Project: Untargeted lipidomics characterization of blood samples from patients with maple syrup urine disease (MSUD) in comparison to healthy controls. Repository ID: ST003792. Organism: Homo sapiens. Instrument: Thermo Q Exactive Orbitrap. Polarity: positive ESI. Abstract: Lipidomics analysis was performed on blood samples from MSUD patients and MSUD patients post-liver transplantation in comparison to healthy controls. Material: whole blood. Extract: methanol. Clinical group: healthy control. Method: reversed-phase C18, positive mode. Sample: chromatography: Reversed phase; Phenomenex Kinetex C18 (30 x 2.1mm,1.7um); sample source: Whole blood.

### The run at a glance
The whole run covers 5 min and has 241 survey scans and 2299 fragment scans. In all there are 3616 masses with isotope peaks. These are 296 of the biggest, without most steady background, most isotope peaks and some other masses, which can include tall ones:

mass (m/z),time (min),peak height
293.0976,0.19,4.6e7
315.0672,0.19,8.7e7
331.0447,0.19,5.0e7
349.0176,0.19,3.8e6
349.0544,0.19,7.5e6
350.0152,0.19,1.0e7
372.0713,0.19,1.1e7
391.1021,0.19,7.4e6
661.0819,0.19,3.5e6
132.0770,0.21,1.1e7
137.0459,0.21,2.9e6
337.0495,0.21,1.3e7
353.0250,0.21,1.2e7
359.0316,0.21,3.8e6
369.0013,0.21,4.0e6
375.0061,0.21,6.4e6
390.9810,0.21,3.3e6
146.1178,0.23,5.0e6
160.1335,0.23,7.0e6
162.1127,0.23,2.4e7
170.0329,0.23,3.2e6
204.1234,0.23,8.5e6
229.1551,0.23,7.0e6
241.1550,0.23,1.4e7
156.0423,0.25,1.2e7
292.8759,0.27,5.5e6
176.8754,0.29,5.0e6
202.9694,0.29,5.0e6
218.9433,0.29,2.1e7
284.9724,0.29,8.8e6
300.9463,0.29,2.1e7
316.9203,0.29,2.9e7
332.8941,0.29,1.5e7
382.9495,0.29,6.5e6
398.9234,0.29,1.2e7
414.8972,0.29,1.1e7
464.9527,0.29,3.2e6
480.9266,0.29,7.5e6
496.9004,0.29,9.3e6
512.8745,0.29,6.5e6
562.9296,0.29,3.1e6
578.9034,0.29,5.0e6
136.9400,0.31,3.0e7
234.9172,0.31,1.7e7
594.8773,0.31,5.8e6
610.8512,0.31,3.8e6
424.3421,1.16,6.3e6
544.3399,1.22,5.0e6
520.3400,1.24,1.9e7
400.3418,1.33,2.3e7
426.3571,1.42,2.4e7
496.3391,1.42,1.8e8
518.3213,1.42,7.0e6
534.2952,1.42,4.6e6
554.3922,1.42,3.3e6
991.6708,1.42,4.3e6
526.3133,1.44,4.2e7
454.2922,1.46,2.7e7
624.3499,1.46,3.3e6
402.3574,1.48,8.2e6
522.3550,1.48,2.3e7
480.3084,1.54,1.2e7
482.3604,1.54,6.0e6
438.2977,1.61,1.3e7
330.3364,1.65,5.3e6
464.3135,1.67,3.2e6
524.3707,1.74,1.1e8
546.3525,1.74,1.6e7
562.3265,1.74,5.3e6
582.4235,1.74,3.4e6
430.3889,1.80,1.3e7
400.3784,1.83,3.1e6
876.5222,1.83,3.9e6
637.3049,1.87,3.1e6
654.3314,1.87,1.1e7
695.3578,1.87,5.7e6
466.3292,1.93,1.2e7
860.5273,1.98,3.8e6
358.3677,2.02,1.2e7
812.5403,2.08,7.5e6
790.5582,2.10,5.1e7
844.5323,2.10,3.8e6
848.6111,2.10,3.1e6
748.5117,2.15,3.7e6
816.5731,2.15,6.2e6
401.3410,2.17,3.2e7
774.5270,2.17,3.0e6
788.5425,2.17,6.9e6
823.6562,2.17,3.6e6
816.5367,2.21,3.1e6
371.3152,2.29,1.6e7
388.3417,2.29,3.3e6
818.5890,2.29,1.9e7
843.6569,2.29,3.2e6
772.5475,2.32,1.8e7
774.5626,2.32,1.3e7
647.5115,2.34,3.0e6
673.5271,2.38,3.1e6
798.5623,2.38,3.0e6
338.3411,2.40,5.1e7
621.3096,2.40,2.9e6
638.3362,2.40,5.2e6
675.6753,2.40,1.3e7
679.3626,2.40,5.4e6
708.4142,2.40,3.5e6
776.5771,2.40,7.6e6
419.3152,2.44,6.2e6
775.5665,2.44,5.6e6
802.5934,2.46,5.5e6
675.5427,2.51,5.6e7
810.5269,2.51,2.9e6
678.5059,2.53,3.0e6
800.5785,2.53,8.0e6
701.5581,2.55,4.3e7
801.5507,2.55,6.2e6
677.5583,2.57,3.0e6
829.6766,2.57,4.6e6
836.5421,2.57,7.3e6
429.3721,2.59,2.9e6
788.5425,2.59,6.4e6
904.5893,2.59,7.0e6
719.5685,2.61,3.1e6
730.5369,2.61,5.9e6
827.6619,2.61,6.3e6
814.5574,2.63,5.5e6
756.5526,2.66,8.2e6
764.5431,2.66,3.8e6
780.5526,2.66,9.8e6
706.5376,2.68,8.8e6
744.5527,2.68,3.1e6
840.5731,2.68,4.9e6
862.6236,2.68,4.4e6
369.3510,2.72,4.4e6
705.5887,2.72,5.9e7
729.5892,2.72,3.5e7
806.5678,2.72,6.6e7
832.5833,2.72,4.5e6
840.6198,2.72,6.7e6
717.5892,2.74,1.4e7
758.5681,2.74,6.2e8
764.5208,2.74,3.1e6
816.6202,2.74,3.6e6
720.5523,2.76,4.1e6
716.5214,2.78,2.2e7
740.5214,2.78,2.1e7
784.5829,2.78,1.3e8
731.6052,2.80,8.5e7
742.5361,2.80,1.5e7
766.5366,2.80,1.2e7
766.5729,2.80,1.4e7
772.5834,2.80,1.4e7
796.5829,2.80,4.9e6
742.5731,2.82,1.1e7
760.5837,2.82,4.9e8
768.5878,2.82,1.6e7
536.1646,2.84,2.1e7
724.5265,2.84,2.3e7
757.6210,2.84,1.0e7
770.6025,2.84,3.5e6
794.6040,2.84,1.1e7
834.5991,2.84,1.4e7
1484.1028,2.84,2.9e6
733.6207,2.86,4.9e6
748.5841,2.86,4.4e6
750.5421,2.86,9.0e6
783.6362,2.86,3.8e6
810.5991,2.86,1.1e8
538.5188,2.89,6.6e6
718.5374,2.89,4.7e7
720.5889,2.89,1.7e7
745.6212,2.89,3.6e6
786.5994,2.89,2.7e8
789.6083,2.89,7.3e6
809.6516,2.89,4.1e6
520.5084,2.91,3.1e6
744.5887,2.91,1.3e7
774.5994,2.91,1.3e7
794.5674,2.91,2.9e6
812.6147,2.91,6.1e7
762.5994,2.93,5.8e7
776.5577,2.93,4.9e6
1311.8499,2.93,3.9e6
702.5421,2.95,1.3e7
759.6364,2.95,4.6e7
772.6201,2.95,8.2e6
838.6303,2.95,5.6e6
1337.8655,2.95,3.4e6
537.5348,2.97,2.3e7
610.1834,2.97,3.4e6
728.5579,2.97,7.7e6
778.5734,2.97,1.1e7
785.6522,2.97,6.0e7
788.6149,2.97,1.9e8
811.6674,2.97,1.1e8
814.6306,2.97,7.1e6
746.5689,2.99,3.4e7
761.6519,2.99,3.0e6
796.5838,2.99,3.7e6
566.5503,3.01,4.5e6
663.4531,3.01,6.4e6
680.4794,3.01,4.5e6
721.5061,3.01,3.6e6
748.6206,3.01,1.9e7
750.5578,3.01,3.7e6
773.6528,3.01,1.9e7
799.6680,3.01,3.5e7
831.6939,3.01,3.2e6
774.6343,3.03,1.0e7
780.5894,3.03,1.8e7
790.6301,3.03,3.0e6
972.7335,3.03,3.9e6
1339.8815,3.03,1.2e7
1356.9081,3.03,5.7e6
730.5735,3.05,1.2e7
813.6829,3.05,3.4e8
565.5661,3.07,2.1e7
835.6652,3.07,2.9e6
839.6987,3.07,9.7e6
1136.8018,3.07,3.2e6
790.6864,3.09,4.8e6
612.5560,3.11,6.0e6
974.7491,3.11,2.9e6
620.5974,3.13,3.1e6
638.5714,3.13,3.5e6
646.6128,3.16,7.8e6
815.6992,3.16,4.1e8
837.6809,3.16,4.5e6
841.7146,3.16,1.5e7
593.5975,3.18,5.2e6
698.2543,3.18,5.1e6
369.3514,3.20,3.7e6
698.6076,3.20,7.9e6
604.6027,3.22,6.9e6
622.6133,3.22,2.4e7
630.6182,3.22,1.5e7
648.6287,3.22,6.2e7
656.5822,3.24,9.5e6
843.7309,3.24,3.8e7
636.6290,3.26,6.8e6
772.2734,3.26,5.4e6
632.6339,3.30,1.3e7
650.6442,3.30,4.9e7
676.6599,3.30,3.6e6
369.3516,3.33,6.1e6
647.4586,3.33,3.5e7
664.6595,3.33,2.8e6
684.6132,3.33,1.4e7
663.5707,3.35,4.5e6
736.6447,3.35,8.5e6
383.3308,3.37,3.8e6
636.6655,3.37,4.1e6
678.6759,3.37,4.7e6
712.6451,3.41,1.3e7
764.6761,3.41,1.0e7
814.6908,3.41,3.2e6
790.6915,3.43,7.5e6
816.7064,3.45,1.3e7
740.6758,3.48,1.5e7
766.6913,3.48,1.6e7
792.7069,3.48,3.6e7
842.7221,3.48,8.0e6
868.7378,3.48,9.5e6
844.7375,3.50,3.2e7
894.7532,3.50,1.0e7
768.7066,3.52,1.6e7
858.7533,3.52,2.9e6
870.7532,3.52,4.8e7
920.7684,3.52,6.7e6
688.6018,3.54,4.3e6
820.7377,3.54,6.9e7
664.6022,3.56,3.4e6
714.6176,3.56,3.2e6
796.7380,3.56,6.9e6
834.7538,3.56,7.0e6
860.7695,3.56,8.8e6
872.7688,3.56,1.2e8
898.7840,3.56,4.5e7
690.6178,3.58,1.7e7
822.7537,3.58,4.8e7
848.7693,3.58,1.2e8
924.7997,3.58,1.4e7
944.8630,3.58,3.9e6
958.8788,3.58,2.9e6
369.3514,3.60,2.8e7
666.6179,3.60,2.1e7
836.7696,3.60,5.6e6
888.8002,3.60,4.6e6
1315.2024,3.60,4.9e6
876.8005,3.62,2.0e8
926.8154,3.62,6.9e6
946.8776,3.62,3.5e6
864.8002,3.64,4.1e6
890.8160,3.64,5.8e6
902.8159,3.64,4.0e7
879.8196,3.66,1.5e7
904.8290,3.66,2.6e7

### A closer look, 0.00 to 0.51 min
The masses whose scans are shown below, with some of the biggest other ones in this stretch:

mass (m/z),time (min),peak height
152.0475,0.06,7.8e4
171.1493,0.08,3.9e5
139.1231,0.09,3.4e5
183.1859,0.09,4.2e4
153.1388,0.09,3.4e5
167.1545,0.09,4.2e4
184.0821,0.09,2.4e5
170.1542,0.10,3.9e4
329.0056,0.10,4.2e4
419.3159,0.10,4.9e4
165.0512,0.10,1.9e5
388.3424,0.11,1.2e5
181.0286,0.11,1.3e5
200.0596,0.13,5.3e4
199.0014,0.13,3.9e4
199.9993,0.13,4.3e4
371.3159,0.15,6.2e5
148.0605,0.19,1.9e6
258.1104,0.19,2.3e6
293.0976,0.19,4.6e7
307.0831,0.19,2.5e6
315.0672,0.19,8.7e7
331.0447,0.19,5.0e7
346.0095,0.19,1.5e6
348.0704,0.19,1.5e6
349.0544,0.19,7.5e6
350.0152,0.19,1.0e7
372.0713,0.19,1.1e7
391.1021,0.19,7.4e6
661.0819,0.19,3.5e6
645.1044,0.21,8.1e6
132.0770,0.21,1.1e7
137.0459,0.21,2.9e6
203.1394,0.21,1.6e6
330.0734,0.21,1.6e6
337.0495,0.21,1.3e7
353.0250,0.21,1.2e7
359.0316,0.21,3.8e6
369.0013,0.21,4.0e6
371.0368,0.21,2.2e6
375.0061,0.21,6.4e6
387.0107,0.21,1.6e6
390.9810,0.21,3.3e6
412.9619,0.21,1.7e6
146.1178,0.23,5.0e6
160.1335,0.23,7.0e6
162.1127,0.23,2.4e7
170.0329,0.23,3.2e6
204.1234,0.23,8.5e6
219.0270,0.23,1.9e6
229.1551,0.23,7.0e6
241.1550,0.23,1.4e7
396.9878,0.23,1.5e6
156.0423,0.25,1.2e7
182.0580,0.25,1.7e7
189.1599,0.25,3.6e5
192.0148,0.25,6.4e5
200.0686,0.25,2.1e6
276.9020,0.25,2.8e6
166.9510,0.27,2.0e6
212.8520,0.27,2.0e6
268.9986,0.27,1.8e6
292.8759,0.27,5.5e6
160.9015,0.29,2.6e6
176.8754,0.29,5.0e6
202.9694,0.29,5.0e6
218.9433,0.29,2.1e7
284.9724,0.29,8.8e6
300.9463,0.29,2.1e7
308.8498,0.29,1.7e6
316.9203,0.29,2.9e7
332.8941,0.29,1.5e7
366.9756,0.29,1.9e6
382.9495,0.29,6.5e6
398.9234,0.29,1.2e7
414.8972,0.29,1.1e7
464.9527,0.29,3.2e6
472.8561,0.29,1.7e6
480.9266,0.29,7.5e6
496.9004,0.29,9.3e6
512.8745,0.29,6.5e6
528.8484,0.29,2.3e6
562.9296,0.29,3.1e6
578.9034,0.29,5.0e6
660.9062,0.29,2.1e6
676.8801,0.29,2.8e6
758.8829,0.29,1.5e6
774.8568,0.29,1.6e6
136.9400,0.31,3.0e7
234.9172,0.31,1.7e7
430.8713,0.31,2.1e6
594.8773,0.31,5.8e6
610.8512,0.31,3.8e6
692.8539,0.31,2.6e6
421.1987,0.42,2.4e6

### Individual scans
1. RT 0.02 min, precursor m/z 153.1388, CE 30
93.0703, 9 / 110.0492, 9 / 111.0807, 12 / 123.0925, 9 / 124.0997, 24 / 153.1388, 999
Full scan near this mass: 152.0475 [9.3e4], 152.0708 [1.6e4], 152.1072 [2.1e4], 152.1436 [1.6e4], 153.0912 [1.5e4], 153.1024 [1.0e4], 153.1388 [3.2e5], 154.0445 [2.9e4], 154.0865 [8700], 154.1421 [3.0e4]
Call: Composition C9H17N2+; not identified further.
Peak assignments:
  153.1388: C9H17N2+ (precursor)
  123.0925: C7H11N2+ loss of C2H6
  93.0703: C7H9+ loss of C2H8N2

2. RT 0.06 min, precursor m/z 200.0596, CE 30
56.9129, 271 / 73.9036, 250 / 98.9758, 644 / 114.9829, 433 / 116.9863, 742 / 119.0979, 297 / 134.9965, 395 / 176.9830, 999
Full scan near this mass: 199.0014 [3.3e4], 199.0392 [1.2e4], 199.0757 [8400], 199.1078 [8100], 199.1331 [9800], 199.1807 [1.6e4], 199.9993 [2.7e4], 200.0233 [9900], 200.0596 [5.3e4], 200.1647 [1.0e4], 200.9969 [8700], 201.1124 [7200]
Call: Likely calcium adduct ion: CaC7H14NO3+. The spectrum may be mixed.

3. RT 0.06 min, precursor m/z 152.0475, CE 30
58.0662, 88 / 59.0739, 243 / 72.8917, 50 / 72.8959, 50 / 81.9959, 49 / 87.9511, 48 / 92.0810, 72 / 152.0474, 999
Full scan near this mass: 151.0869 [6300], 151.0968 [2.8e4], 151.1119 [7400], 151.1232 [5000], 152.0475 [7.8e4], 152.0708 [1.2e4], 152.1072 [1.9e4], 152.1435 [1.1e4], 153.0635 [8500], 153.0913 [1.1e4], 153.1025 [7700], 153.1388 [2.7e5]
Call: By mass alone: 58.0662 C3H8N+. Ranked ion formulas (unconfirmed): C5H11ClNO2+, score 0.09. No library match.

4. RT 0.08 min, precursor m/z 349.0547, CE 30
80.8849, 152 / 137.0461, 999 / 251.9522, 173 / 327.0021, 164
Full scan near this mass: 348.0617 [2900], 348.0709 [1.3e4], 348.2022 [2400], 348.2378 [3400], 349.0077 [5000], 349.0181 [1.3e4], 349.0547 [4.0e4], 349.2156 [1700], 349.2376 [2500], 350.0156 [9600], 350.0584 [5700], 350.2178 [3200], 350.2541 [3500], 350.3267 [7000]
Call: Tentatively Inosine-5'-monophosphate, O=c1nc[nH]c2c1ncn2C1OC(COP(=O)(O)O)C(O)C1O or a related isomer (C10H13N4O8P, [M+H]+).
Candidates for C10H13N4O8P [M+H]+, with the chance of each:
  Inosine-5'-monophosphate, O=c1nc[nH]c2c1ncn2C1OC(COP(=O)(O)O)C(O)C1O: 0.34
  something else: 0.66

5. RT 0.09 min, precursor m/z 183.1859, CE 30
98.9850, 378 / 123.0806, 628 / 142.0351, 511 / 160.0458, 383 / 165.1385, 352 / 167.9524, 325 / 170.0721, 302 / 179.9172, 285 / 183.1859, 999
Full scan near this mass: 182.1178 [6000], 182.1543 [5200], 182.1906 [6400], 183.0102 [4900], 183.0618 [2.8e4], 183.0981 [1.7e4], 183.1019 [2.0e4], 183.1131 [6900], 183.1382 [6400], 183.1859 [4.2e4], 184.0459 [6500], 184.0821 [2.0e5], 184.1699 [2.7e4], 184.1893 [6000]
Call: Tentative composition C11H23N2+. This scan alone may not settle the call. Much of the strong signal is not assigned to this ion. The spectrum may be mixed.

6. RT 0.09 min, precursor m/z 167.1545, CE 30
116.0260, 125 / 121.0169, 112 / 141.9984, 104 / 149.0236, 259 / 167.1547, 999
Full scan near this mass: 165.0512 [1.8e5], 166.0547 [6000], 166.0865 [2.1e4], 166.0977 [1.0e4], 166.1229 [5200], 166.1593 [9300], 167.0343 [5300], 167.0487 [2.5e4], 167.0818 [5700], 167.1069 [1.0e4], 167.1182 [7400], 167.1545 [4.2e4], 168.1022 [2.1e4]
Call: Tentative composition C10H19N2+. The spectrum may be mixed.

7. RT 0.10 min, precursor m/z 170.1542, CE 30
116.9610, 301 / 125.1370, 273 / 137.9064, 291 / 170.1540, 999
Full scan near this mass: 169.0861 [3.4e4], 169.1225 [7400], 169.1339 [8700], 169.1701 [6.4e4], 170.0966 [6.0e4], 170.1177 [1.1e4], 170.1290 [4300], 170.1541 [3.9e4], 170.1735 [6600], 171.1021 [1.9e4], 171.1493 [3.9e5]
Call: Tentative composition C10H20NO+. This scan alone may not settle the call. The spectrum may be mixed.

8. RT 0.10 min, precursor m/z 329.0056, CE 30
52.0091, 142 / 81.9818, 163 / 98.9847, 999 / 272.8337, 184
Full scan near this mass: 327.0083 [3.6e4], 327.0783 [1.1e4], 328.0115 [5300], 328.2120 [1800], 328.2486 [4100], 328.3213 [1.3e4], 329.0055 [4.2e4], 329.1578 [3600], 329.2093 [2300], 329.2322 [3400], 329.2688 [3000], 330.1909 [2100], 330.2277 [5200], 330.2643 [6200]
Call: Likely inorganic or metal-containing ion.

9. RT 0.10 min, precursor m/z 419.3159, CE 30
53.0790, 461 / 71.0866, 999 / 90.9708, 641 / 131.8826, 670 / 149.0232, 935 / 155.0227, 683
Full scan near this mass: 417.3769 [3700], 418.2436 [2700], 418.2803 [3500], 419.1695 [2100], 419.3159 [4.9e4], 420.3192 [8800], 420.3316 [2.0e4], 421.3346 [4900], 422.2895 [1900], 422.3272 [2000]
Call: Tentative composition C26H43O4+. This scan alone may not settle the call. Much of the strong signal is not assigned to this ion.

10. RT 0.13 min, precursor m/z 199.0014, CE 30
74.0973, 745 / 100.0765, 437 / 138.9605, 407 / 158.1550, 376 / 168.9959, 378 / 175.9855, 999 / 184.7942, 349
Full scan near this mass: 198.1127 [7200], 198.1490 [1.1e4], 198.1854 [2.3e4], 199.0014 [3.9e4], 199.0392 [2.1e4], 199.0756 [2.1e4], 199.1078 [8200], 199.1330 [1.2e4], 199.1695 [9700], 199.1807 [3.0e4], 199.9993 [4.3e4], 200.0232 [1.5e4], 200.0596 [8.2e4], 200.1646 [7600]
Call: Likely inorganic or metal-containing ion. This scan alone may not settle the call. The spectrum may be mixed.

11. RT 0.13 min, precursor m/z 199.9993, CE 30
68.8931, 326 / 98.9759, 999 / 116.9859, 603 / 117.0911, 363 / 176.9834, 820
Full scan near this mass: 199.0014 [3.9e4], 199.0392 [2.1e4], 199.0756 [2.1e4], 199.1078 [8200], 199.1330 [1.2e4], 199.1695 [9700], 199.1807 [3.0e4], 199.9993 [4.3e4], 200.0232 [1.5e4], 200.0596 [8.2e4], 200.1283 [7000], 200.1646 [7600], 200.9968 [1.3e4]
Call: Likely inorganic or metal-containing ion. The spectrum may be mixed.

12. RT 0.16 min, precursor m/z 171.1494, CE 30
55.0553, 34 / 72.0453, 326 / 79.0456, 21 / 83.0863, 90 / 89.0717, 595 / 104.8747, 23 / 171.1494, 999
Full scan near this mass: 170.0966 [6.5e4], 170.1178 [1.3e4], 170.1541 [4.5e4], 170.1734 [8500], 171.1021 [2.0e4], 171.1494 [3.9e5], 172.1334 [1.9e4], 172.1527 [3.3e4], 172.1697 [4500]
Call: Likely formula C9H18N2O ([M+H]+, ion C9H19N2O+).
Candidates for C9H18N2O [M+H]+, with the chance of each:
  3-Cyclohexyl-1,1-dimethylurea, CN(C)C(=O)NC1CCCCC1: 0.28
  something else: 0.72
Peak assignments:
  171.1494: C9H19N2O+ (precursor)
  89.0717: C3H9N2O+ loss of C6H10
  83.0863: C6H11+ loss of C3H8N2O
  72.0453: C3H6NO+ loss of C6H13N
  55.0553: C4H7+ loss of C5H12N2O

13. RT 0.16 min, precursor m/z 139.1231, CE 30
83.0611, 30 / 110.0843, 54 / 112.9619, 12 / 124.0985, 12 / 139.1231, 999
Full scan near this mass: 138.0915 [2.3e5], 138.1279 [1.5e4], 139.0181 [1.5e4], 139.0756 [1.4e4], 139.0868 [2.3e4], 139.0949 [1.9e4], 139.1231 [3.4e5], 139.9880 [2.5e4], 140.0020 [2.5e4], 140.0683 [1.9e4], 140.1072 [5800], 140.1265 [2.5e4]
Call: Composition C8H15N2+; not identified further.
Peak assignments:
  139.1231: C8H15N2+ (precursor)
  83.0611: C4H7N2+ loss of C4H8

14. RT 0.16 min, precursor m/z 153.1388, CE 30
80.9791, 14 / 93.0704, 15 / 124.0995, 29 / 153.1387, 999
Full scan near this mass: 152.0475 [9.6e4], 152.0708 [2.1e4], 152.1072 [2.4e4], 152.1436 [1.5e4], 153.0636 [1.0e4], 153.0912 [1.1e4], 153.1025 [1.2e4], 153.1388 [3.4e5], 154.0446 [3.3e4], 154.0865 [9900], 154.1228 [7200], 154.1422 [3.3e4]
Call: Tentative composition C9H17N2+.
Peak assignments:
  153.1387: C9H17N2+ (precursor)
  93.0704: C7H9+ loss of C2H8N2

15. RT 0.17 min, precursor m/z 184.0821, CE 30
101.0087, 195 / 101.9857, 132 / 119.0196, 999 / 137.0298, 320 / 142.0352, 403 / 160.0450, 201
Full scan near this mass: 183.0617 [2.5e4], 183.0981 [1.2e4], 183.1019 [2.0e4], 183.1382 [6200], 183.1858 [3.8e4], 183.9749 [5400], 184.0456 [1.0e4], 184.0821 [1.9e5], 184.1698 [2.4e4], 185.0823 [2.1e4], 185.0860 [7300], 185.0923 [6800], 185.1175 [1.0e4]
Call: Likely magnesium adduct ion: MgC7H14NO3+.

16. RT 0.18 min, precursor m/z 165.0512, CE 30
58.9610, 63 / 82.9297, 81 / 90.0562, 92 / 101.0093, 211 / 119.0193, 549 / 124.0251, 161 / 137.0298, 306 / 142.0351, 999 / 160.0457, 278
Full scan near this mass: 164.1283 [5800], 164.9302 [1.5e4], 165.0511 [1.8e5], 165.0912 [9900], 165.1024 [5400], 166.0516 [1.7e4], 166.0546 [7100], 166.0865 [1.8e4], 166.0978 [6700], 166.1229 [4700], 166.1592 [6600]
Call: Likely magnesium adduct ion: MgC6H9N2O2+.

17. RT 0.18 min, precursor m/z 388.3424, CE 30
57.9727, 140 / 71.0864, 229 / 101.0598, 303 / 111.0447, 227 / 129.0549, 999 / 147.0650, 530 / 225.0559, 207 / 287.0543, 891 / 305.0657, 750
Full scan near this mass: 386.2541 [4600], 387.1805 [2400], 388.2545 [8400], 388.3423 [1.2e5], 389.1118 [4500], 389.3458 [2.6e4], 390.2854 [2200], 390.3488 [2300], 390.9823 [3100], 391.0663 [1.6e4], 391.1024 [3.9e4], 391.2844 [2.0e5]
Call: [M+NH4]+ of C22H42O4; best candidate, uncertain: Di(2-ethylhexyl) adipate, CCCCC(CC)COC(=O)CCCCC(=O)OCC(CC)CCCC.
Candidates for C22H42O4 [M+NH4]+, with the chance of each:
  Di(2-ethylhexyl) adipate, CCCCC(CC)COC(=O)CCCCC(=O)OCC(CC)CCCC: 0.52
  dioctan-2-yl hexanedioate, CCCCCCC(C)OC(=O)CCCCC(=O)OC(C)CCCCCC: 0.09
  6-hexadecan-7-yloxy-6-oxohexanoic acid, CCCCCCCCCC(CCCCCC)OC(=O)CCCCC(=O)O: 0.08
  Dioctyl adipate, CCCCCCCCOC(=O)CCCCC(=O)OCCCCCCCC: 0.05
  something else: 0.26
Peak assignments:
  147.0650: C6H11O4+
  129.0549: C6H9O3+
  111.0447: C6H7O2+
  101.0598: C5H9O2+
  71.0864: C5H11+

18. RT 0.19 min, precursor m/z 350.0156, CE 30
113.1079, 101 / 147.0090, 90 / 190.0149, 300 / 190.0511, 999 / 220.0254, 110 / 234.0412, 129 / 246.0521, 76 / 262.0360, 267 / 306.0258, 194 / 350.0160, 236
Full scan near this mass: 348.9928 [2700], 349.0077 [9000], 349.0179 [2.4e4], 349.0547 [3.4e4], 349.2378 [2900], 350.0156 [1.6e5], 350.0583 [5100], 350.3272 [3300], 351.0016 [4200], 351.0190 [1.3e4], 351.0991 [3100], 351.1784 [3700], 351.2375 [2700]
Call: By mass alone: 113.1079 C6H13N2+. No confident formula. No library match.

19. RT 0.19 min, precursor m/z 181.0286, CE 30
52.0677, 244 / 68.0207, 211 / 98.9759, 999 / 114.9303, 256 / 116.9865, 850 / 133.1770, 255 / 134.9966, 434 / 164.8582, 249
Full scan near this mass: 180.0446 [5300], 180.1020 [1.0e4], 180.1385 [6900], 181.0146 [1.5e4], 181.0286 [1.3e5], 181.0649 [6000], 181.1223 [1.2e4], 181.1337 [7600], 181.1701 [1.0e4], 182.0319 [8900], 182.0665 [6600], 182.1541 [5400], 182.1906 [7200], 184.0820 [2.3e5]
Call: Likely calcium adduct ion: CaC6H9N2O2+.

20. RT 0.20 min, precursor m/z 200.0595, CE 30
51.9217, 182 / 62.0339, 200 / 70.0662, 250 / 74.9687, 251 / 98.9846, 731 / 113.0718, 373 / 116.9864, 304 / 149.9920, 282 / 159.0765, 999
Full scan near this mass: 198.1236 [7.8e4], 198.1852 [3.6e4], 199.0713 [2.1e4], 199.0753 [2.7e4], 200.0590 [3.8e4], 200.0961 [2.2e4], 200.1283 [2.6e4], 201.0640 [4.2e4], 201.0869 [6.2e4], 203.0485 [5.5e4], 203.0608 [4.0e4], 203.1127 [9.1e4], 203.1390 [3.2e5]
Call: Likely calcium adduct ion: CaC7H14NO3+. This scan alone may not settle the call. The spectrum may be mixed.

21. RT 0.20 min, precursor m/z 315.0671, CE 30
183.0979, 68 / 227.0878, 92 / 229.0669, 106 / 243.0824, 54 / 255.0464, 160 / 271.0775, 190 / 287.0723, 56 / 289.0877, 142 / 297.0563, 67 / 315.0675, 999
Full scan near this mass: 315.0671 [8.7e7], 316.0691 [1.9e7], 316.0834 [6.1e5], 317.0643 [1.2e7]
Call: Neutral losses: C2H4O2 to 255.0464, C3H2O3 to 229.0669. No confident formula. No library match.

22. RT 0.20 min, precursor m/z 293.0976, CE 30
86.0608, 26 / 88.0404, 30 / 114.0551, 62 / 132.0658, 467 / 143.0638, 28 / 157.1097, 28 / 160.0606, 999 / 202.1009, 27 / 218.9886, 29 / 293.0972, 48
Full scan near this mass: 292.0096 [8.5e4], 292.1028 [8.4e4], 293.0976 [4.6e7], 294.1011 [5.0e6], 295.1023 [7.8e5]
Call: Level 2: EDTA | C10H16N2O8 | [M+H]+ | O=C(O)CN(CCN(CC(=O)O)CC(=O)O)CC(=O)O.
Peak assignments:
  293.0972: C10H17N2O8+ (precursor)
  160.0606: C6H10NO4+ from *CCN(CC(=O)O)CC(=O)O
  132.0658: C5H10NO3+ loss of C5H7NO5
  114.0551: C5H8NO2+ loss of C5H9NO6
  88.0404: C3H6NO2+
  86.0608: C4H8NO+

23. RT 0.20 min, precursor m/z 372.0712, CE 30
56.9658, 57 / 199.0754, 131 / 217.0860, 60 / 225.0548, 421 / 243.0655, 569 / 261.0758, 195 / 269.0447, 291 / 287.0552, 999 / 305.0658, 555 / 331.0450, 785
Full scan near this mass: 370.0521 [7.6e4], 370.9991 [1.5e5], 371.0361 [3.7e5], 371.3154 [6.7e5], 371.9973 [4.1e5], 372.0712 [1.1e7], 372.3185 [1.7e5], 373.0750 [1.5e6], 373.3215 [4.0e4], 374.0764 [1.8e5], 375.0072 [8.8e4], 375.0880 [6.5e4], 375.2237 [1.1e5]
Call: Likely calcium adduct ion: CaC12H18N3O8+.

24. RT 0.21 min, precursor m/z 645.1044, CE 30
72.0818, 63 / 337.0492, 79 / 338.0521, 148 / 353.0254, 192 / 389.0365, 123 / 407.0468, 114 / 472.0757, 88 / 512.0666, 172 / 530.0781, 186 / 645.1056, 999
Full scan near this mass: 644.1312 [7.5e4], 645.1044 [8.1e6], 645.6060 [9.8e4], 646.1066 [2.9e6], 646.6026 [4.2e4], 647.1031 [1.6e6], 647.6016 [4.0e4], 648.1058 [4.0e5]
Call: Likely inorganic or metal-containing ion. This scan alone may not settle the call.

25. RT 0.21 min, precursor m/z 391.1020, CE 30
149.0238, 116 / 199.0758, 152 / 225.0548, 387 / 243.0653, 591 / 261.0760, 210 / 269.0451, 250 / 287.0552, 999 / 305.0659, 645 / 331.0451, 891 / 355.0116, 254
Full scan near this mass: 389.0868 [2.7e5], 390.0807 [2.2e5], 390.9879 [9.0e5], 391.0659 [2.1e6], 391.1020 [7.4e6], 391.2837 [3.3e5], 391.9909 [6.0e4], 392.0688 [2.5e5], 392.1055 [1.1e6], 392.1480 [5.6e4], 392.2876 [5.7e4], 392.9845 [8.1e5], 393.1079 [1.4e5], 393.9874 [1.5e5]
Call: Ranked ion formulas (unconfirmed): C19H19O9+, score 0.89. If right, neutral C19H18O9, [M+H]+. Assuming C19H19O9+: fragment formulas: 331.0451 C16H11O8+, 305.0659 C15H13O7+, 287.0552 C15H11O6+, 269.0451 C15H9O5+, 261.0760 C14H13O5+, 243.0653 C14H11O4+, 225.0548 C14H9O3+, 199.0758 C13H11O2+, 149.0238 C8H5O3+. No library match.

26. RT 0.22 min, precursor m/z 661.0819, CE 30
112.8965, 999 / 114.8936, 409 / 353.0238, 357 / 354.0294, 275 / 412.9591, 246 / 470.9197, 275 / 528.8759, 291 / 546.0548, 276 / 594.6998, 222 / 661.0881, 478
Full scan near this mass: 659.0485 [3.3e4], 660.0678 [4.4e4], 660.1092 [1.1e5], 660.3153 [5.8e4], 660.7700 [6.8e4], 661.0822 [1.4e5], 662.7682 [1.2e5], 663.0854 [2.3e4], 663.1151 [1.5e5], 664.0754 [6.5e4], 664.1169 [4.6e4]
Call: Likely inorganic or metal-containing ion.

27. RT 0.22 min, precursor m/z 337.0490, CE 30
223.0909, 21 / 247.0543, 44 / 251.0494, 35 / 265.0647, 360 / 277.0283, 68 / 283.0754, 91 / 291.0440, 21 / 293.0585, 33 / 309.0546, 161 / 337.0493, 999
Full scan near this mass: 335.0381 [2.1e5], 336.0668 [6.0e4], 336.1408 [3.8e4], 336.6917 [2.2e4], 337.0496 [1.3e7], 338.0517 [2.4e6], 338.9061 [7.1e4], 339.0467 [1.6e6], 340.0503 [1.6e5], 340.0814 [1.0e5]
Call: Neutral losses: C2H4O2 to 277.0283. No confident formula. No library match.

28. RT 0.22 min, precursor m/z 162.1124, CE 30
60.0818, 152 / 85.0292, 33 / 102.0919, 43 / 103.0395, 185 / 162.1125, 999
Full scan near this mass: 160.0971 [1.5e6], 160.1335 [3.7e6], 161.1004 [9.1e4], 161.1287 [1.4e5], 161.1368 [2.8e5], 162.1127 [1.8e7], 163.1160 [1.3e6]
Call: Composition C7H16NO3+; not identified further.
Peak assignments:
  162.1125: C7H16NO3+ (precursor)
  103.0395: C4H7O3+ loss of C3H9N
  102.0919: C5H12NO+ loss of C2H4O2
  85.0292: C4H5O2+
  60.0818: C3H10N+ loss of C4H6O3

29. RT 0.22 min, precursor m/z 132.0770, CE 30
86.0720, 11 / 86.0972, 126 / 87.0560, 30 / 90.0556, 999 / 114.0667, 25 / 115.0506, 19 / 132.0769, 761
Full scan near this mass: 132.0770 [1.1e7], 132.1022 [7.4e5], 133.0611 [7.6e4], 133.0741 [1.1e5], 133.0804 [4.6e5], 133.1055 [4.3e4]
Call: Likely Creatine, CN(CC(=O)O)C(=N)N (C4H9N3O2, [M+H]+). Class: Carboxylic acids and derivatives.
Candidates for C4H9N3O2 [M+H]+, with the chance of each:
  Creatine, CN(CC(=O)O)C(=N)N: 0.89
  something else: 0.11
Peak assignments:
  132.0769: C4H10N3O2+ (precursor)
  90.0556: C3H8NO2+ loss of CH2N2

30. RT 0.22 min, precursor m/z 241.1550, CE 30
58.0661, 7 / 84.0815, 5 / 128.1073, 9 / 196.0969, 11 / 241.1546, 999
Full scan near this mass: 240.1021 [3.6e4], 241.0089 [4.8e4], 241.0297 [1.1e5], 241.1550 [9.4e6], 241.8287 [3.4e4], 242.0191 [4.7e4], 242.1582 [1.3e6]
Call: Tentative composition C12H21N2O3+.
Peak assignments:
  241.1546: C12H21N2O3+ (precursor)
  196.0969: C10H14NO3+ loss of C2H7N
  128.1073: C7H14NO+ loss of C5H7NO2
  84.0815: C5H10N+ loss of C7H11NO3
  58.0661: C3H8N+ loss of C9H13NO3

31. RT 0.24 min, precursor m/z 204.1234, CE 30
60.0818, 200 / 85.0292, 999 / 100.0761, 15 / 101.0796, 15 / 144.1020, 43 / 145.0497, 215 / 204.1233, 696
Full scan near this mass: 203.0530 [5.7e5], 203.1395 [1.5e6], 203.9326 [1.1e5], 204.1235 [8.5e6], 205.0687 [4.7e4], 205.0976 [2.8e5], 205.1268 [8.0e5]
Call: Composition C9H18NO4+; not identified further. Class: Carboxylic acids and derivatives.
Peak assignments:
  204.1233: C9H18NO4+ (precursor)
  145.0497: C6H9O4+ loss of C3H9N
  144.1020: C7H14NO2+ loss of C2H4O2
  85.0292: C4H5O2+ loss of C5H13NO2
  60.0818: C3H10N+ loss of C6H8O4

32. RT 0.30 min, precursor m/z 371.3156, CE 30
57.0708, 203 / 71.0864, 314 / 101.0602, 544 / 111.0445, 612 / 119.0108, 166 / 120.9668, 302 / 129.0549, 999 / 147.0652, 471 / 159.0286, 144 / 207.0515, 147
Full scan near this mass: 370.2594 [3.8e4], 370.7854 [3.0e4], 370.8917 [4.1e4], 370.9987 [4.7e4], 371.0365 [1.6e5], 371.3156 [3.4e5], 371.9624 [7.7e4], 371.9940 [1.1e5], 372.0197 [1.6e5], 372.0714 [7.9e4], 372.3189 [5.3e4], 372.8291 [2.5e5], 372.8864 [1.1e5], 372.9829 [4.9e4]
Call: Likely Di(2-ethylhexyl) adipate, CCCCC(CC)COC(=O)CCCCC(=O)OCC(CC)CCCC (C22H42O4, [M+H]+).
Candidates for C22H42O4 [M+H]+, with the chance of each:
  Di(2-ethylhexyl) adipate, CCCCC(CC)COC(=O)CCCCC(=O)OCC(CC)CCCC: 0.85
  something else: 0.15
Peak assignments:
  147.0652: C6H11O4+
  129.0549: C6H9O3+
  111.0445: C6H7O2+
  101.0602: C5H9O2+
  71.0864: C5H11+
  57.0708: C4H9+ from *CCCC

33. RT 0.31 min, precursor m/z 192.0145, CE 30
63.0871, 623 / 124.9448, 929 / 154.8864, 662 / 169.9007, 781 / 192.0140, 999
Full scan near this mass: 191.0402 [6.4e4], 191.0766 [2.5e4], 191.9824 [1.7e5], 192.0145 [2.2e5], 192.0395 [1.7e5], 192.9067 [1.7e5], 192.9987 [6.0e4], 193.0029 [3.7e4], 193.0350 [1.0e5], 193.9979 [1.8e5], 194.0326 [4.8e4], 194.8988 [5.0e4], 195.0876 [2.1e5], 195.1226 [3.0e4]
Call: Likely inorganic or metal-containing ion. The spectrum may be mixed.

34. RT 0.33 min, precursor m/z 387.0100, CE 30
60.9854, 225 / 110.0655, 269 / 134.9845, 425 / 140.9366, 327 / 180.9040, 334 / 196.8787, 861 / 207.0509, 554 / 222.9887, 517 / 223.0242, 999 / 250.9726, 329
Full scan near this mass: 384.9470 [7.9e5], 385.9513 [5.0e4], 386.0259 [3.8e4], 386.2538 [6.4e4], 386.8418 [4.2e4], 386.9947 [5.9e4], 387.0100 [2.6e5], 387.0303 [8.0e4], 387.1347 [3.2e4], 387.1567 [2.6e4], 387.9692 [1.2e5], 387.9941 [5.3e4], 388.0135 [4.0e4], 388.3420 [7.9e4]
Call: This mass peaks at the same time as that of scan 4, and the two masses fit one molecule, C10H13N4O8P, as [M+H]+ there and [M+K]+ here. Without that clue: Likely inorganic or metal-containing ion. The spectrum may be mixed.

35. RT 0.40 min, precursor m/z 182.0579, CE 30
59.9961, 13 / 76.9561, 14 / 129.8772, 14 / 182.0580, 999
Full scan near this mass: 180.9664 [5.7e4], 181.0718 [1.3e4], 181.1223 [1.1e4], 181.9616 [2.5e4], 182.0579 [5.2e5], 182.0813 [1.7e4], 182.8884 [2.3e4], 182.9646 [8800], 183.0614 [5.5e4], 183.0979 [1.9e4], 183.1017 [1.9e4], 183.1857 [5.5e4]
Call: Tentative composition C7H13KNO2+. Another ion of the same compound would help confirm this.

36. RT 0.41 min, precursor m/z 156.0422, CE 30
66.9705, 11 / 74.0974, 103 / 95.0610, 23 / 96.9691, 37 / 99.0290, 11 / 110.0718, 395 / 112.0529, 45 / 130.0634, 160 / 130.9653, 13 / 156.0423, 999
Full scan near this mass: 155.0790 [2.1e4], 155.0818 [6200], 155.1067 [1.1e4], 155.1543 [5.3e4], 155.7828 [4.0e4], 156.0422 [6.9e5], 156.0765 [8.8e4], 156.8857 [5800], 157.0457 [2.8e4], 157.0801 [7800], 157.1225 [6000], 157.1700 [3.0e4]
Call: Neutral losses: CO2 to 112.0529. No confident formula. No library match.

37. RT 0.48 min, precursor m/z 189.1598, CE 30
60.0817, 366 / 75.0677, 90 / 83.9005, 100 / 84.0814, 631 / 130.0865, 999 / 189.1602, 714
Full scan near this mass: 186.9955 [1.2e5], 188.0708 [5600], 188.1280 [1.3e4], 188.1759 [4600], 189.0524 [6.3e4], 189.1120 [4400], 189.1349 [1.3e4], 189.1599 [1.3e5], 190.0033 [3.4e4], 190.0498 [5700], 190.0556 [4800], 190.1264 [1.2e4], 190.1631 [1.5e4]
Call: Composition C9H21N2O2+; not identified further.
Peak assignments:
  189.1602: C9H21N2O2+ (precursor)
  130.0865: C6H12NO2+ loss of C3H9N
  84.0814: C5H10N+ loss of C4H11NO2
  60.0817: C3H10N+ loss of C6H11NO2

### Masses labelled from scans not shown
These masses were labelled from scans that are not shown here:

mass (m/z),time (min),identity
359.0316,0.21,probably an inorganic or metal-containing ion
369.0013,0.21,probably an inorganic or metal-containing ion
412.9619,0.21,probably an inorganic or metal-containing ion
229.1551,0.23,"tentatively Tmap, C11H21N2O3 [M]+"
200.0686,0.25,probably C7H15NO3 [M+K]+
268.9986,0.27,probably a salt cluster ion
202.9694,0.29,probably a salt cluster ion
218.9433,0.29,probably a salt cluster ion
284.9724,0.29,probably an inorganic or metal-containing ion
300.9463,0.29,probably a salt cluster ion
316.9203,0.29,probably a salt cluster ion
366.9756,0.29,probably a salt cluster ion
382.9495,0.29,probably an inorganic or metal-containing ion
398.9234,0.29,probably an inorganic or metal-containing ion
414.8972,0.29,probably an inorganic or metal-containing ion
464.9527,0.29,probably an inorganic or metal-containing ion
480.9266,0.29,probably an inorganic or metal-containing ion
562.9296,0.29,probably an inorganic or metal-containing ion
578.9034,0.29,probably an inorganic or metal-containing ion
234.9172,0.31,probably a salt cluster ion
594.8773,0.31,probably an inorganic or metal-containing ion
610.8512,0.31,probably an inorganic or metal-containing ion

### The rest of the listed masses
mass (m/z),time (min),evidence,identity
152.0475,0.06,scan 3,not assigned
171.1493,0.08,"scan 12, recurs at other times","probably C9H18N2O [M+H]+ (perhaps background, or a peak's tail)"
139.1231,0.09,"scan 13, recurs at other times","C8H15N2+ (perhaps background, or a peak's tail)"
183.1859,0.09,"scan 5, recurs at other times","tentatively C11H23N2+ (the spectrum may be mixed) (perhaps background, or a peak's tail)"
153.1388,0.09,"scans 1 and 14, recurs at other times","C9H17N2+ (perhaps background, or a peak's tail)"
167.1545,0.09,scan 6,tentatively C10H19N2+ (the spectrum may be mixed)
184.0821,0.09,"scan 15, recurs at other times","probably a magnesium adduct ion (perhaps background, or a peak's tail)"
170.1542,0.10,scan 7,tentatively C10H20NO+ (the spectrum may be mixed)
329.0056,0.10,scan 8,probably an inorganic or metal-containing ion
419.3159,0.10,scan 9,tentatively C26H43O4+ (the spectrum may be mixed)
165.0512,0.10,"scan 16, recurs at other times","probably a magnesium adduct ion (perhaps background, or a peak's tail)"
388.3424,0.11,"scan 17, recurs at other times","tentatively Di(2-ethylhexyl) adipate, C22H42O4 [M+NH4]+, usually a lab contaminant (perhaps background, or a peak's tail)"
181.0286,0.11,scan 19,probably a calcium adduct ion
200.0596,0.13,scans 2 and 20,probably a calcium adduct ion
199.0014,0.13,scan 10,probably an inorganic or metal-containing ion
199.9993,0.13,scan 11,probably an inorganic or metal-containing ion
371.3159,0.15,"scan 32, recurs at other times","likely Di(2-ethylhexyl) adipate, C22H42O4 [M+H]+, usually a lab contaminant (perhaps background, or a peak's tail)"
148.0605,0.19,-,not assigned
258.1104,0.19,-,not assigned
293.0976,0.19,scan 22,"putatively EDTA, C10H16N2O8 [M+H]+, usually a lab contaminant"
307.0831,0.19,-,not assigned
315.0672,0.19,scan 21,not assigned
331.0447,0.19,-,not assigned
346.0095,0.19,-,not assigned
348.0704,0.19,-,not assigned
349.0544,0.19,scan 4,"tentatively Inosine-5'-monophosphate or an isomer, C10H13N4O8P [M+H]+"
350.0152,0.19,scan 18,not assigned
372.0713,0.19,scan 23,probably a calcium adduct ion
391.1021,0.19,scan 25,not assigned
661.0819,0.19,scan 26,probably an inorganic or metal-containing ion
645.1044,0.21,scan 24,probably an inorganic or metal-containing ion
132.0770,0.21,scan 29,"likely Creatine, C4H9N3O2 [M+H]+"
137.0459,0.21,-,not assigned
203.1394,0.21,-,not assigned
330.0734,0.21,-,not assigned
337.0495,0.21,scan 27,not assigned
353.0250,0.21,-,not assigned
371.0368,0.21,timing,probably [M+Na]+ of the molecule that gives 349.0544 (tentatively Inosine-5'-monophosphate or an isomer)
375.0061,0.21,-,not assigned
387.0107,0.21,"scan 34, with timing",probably [M+K]+ of the molecule that gives 349.0544 (tentatively Inosine-5'-monophosphate or an isomer)
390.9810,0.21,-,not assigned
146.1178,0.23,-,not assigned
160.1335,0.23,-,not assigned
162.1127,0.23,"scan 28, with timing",probably [M+H]+ of the molecule that gives 200.0686 (C7H15NO3)
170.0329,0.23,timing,probably [M+K]+ of the molecule that gives 132.0770 (likely Creatine)
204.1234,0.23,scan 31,C9H18NO4+
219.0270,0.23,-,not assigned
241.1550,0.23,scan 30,tentatively C12H21N2O3+
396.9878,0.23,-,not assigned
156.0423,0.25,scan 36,not assigned
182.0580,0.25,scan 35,tentatively C7H13KNO2+
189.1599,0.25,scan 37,C9H21N2O2+
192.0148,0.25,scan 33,probably an inorganic or metal-containing ion
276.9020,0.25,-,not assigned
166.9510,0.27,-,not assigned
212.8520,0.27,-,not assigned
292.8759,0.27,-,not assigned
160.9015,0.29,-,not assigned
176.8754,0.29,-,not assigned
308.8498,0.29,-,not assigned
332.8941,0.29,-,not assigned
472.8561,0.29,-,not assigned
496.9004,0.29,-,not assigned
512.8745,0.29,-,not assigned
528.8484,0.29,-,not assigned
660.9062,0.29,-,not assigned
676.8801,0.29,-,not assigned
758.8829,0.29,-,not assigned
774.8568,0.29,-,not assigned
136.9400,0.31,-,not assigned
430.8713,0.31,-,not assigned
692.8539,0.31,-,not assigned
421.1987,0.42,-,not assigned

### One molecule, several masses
- At 0.19 min, 3 masses probably come from one molecule, tentatively Inosine-5'-monophosphate or an isomer (C10H13N4O8P): 349.0544 [M+H]+, 371.0368 [M+Na]+ and 387.0107 [M+K]+.
- At 0.21 min, 2 masses probably come from one molecule, likely Creatine (C4H9N3O2): 132.0770 [M+H]+ and 170.0329 [M+K]+.
- At 0.25 min, 2 masses probably come from one molecule, C7H15NO3: 200.0686 [M+K]+ and 162.1127 [M+H]+.